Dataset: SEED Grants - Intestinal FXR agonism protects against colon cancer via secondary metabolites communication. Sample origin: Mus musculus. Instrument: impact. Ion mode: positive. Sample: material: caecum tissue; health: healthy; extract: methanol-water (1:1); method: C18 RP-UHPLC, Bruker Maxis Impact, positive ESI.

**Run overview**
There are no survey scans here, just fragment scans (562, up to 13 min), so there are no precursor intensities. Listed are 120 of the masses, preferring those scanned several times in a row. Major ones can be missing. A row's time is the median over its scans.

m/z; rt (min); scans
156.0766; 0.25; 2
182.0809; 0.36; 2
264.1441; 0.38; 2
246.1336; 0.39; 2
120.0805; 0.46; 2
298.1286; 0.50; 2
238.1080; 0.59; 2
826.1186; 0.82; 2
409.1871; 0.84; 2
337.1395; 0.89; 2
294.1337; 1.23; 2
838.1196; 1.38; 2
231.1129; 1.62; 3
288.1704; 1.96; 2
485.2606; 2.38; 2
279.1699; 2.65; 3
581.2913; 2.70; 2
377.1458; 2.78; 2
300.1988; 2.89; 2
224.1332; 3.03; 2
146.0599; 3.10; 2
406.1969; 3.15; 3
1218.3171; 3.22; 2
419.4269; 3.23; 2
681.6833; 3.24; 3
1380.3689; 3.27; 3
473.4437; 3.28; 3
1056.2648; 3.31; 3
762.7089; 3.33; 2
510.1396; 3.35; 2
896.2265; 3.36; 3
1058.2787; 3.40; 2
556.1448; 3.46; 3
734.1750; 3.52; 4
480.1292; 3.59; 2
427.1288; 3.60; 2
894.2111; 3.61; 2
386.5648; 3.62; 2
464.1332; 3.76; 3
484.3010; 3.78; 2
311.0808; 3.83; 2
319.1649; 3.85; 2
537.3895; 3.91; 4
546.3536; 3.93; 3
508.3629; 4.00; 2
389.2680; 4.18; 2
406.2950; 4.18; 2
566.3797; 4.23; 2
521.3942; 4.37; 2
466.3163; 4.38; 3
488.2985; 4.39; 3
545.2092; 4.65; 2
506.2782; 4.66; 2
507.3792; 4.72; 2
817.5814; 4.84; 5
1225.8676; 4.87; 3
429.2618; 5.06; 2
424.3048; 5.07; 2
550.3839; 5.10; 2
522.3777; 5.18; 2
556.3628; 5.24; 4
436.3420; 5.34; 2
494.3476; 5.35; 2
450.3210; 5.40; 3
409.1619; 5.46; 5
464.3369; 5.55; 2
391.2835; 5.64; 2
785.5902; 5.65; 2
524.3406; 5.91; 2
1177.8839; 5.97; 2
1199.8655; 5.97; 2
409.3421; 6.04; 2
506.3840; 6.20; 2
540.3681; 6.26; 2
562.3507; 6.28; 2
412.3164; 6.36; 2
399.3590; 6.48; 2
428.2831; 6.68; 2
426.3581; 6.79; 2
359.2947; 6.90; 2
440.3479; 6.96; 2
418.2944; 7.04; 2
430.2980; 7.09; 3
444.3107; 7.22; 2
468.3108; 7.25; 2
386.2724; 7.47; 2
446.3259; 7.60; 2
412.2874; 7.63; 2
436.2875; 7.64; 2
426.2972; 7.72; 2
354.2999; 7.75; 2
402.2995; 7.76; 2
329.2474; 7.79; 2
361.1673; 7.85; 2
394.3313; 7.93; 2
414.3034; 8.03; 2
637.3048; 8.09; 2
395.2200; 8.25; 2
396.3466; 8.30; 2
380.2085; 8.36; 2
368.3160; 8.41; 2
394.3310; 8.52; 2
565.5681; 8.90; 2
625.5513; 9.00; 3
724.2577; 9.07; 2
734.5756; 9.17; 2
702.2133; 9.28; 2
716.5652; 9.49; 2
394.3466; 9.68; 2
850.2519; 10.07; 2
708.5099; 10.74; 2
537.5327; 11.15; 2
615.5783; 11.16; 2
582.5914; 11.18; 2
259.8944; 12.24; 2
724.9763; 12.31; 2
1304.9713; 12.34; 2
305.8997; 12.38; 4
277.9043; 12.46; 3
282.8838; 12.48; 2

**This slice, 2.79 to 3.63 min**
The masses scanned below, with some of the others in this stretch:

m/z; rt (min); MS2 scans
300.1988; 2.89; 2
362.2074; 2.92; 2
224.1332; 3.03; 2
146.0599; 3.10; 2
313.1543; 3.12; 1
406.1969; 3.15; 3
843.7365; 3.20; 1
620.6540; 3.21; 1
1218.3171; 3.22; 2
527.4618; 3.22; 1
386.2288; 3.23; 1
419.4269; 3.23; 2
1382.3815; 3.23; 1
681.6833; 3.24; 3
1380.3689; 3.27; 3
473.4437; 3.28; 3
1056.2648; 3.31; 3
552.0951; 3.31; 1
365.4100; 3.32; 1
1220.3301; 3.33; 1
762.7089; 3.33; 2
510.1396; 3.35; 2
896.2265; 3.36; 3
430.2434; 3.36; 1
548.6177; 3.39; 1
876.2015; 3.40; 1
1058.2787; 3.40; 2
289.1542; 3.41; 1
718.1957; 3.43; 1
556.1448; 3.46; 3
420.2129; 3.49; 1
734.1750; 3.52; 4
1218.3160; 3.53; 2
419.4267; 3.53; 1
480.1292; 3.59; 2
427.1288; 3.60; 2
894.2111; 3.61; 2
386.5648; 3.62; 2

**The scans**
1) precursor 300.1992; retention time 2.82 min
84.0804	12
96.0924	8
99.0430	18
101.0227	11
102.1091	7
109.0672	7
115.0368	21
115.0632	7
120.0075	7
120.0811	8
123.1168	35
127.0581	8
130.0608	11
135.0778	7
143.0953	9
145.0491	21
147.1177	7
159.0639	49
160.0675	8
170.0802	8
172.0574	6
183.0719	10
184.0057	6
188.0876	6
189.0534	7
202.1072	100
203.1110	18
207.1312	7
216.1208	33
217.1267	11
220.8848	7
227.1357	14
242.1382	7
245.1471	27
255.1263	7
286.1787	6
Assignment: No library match. No formula scored well. Small ions: 123.1168 C9H15+, 84.0804 C5H10N+.

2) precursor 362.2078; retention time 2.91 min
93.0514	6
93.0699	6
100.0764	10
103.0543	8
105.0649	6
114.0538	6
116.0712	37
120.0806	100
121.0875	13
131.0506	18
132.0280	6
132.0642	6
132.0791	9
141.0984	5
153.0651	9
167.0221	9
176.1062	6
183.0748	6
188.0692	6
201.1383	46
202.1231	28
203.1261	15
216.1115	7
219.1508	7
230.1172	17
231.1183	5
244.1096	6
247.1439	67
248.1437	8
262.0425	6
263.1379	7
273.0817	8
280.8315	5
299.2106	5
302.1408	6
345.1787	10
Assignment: [M+H]+ of C19H27N3O4; a weak lead is Val-Phe-Pro, CC(C)C(N)C(=O)NC(Cc1ccccc1)C(=O)N1CCCC1C(=O)O or something close to it. (p = 0.52).
Peak formulas, by exact mass: 93.0699 C7H9+; 100.0764 C5H10NO+; 103.0543 C8H7+; 105.0649 C3H9N2O2+; 114.0538 C5H8NO2+; 116.0712 C5H10NO2+; 120.0806 C8H10N+; 121.0875 C8H11N+•; 132.0280 C4H6NO4+; 153.0651 C7H9N2O2+; 176.1062 C11H14NO+; 201.1383 C13H17N2+; 202.1231 C13H16NO+; 230.1172 C14H16NO2+; 247.1439 C14H19N2O2+; 248.1437 C18H18N+; 263.1379 C14H19N2O3+ (loss of C5H9NO)
Structure candidates for C19H27N3O4 [M+H]+, most likely first: Val-Phe-Pro, CC(C)C(N)C(=O)NC(Cc1ccccc1)C(=O)N1CCCC1C(=O)O, p=7%; Phe-Val-Pro, CC(C)C(NC(=O)C(N)Cc1ccccc1)C(=O)N1CCCC1C(=O)O, p=5%; none of these, p=88%

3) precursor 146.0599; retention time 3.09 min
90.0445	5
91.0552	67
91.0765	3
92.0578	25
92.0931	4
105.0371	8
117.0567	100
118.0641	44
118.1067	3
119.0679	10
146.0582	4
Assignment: Composition C9H8NO+; not identified further. A better scan would help confirm this. (p = 0.98).
Peak formulas, by exact mass: 117.0567 C8H7N+•; 118.0641 C8H8N+ (loss of CO); 146.0582 C9H8NO+ precursor

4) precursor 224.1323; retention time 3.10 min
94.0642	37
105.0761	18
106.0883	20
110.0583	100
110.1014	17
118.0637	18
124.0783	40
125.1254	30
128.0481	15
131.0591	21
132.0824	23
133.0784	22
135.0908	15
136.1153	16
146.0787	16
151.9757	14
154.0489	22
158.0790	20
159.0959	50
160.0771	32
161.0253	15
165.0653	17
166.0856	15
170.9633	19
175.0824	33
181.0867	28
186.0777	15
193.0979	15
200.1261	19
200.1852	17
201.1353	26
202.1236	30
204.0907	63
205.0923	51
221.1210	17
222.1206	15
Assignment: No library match. No formula scored well.

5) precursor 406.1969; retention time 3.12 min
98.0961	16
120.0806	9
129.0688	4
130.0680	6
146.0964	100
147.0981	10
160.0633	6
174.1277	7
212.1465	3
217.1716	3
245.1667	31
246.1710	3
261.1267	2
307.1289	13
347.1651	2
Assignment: Ion formula probably C20H28N3O6+. (p = 0.62).
Peak formulas, by exact mass: 98.0961 C6H12N+; 120.0806 C8H10N+; 146.0964 C10H12N+; 174.1277 C12H16N+; 307.1289 C15H19N2O5+ (loss of C5H9NO)

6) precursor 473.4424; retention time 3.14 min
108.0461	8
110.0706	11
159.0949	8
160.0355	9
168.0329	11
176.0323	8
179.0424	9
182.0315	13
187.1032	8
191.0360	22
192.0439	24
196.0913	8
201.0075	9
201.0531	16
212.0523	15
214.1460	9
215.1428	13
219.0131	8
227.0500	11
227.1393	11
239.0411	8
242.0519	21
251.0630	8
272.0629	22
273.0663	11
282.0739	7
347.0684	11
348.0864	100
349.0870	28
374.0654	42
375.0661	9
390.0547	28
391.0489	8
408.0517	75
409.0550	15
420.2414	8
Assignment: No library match. No formula scored well. Small ions: 110.0706 C5H8N3+.

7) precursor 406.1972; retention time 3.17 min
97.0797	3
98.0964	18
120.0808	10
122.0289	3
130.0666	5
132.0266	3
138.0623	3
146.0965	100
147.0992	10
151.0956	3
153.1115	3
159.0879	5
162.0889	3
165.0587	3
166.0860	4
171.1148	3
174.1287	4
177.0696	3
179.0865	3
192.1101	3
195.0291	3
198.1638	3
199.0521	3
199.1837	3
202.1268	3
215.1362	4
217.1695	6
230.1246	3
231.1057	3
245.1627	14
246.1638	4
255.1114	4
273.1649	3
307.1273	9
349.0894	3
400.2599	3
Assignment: Ion formula probably C20H28N3O6+. (p = 0.62).
Peak formulas, by exact mass: 98.0964 C6H12N+; 120.0808 C8H10N+; 146.0965 C10H12N+; 217.1695 C14H21N2+; 307.1273 C15H19N2O5+ (loss of C5H9NO)

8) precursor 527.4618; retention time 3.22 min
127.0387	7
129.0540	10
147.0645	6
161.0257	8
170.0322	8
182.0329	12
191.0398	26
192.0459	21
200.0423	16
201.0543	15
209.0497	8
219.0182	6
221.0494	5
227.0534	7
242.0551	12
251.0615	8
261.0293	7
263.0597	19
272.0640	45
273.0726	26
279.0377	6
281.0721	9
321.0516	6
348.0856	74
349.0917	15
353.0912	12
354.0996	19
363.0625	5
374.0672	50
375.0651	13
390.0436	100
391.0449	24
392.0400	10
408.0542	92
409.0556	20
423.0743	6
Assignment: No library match. No formula scored well. Small ions: 129.0540 C6H9O3+, 127.0387 C6H7O3+.

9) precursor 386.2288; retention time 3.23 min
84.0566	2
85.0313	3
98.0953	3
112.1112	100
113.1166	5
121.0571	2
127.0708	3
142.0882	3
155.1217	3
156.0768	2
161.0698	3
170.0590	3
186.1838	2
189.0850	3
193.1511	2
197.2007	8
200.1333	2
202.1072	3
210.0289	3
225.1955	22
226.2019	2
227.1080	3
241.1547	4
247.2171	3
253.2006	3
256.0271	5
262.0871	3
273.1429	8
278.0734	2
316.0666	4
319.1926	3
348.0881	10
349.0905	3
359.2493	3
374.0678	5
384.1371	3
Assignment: Ion formula probably C18H32N3O6+. A better scan would help confirm this. (p = 0.70).
Peak formulas, by exact mass: 112.1112 C7H14N+; 197.2007 C12H25N2+; 225.1955 C13H25N2O+

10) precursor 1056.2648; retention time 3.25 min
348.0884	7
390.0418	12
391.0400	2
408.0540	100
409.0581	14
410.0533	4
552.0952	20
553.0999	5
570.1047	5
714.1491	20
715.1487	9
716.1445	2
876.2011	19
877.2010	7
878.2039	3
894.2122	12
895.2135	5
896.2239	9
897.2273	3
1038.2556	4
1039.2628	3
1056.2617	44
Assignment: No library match. No formula scored well. Losses from the precursor: C6H10O5 to 894.2122, C6H12O6 to 876.2011.

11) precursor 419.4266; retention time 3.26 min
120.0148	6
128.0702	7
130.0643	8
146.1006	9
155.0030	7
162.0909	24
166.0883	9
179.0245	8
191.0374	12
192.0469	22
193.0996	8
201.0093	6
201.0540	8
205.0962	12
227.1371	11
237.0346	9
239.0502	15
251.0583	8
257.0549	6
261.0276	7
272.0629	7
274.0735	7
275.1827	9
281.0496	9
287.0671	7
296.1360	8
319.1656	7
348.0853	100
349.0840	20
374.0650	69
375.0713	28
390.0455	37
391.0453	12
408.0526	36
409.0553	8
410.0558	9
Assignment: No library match. No formula scored well. Small ions: 130.0643 C9H8N+, 128.0702 C6H10NO2+.

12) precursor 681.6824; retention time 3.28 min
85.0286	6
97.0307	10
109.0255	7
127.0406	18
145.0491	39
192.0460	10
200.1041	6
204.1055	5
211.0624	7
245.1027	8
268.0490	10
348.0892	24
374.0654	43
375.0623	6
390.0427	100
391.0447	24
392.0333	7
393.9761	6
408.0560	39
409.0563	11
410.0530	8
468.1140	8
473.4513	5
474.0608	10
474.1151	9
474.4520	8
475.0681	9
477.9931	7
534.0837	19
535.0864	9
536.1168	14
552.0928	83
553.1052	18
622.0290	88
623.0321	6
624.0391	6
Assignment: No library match. No formula scored well. Small ions: 145.0491 C6H9O4+, 85.0286 C4H5O2+.

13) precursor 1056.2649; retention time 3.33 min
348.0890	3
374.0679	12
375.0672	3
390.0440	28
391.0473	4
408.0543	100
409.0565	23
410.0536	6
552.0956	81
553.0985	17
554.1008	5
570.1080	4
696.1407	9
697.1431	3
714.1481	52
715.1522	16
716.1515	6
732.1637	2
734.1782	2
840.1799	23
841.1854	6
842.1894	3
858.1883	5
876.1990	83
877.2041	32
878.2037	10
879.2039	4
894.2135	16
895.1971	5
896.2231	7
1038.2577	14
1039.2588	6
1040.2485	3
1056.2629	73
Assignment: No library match. No formula scored well. Losses from the precursor: C6H10O5 to 894.2135, C6H12O6 to 876.1990.

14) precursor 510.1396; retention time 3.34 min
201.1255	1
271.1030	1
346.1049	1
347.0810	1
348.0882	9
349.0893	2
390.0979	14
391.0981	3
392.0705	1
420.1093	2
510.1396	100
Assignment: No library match. No formula scored well.

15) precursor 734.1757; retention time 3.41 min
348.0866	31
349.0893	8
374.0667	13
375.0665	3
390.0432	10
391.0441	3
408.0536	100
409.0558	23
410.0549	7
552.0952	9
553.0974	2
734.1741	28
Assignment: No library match. No formula scored well.

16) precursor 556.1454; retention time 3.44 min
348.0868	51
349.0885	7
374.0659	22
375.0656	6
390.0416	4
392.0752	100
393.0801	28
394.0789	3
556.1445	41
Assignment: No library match. Tentative formulas, best first: C22H31NNaO12S+, score 0.48.

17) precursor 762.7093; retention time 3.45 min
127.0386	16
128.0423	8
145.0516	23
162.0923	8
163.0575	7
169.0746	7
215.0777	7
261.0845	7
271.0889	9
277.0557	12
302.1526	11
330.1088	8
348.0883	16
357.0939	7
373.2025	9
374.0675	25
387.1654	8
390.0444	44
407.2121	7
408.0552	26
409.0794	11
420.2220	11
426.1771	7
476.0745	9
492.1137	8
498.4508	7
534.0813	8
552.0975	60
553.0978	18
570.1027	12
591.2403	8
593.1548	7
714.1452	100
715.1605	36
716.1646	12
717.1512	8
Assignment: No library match. No formula scored well. Small ions: 127.0386 C6H7O3+.

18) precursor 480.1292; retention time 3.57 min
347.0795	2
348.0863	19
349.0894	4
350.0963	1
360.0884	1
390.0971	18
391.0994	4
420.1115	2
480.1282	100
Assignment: Ion C25H22NO9+, likely [M+H]+ of C25H21NO9; structure open. (p = 0.85).
Peak formulas, by exact mass: 348.0863 C20H14NO5+; 390.0971 C22H16NO6+ (loss of C3H6O3); 480.1282 C25H22NO9+ precursor
Structure candidates for C25H21NO9 [M+H]+, most likely first: O=C1OC2(c3ccc(O)cc3Oc3cc(O)ccc32)c2ccc(NC3OCC(O)C(O)C3O)cc21 (in silico), p=10%; O=C1OC2(c3ccc(O)cc3Oc3cc(O)ccc32)c2cc(NC3OCC(O)C(O)C3O)ccc21 (in silico), p=9%; none of these, p=81%

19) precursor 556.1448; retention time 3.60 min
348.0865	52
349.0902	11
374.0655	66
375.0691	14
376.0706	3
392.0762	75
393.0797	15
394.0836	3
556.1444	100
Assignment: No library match. Tentative formulas, best first: C27H26NO12+, score 0.88. Assuming C27H26NO12+: fragment formulas: 392.0762 C21H14NO7+, 374.0655 C21H12NO6+, 348.0865 C20H14NO5+.

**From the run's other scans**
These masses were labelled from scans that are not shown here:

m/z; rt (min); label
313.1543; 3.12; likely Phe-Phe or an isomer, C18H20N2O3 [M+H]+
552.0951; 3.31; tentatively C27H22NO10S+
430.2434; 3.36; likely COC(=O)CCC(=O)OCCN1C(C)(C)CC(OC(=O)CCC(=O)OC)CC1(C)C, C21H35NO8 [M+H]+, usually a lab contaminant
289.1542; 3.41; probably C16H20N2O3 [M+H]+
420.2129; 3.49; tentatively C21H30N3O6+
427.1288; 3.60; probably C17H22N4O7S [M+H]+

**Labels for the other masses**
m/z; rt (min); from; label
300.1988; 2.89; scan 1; unknown
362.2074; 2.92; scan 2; tentatively Val-Phe-Pro or an isomer, C19H27N3O4 [M+H]+
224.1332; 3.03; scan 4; unknown
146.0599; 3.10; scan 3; probably C9H8NO+
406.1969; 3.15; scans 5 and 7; tentatively C20H28N3O6+
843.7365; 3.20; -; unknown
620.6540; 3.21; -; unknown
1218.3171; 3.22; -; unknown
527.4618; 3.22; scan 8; unknown
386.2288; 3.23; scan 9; tentatively C18H32N3O6+
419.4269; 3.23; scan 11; unknown
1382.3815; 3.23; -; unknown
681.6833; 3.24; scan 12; unknown
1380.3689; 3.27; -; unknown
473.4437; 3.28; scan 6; unknown
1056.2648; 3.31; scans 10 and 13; unknown
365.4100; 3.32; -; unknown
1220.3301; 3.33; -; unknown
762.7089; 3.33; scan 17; unknown
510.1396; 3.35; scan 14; unknown
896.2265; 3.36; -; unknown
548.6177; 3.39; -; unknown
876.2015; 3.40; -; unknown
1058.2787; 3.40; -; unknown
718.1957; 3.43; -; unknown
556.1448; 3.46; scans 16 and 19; unknown
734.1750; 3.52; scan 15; unknown
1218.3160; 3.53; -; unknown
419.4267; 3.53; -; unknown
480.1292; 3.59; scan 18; probably C25H21NO9 [M+H]+
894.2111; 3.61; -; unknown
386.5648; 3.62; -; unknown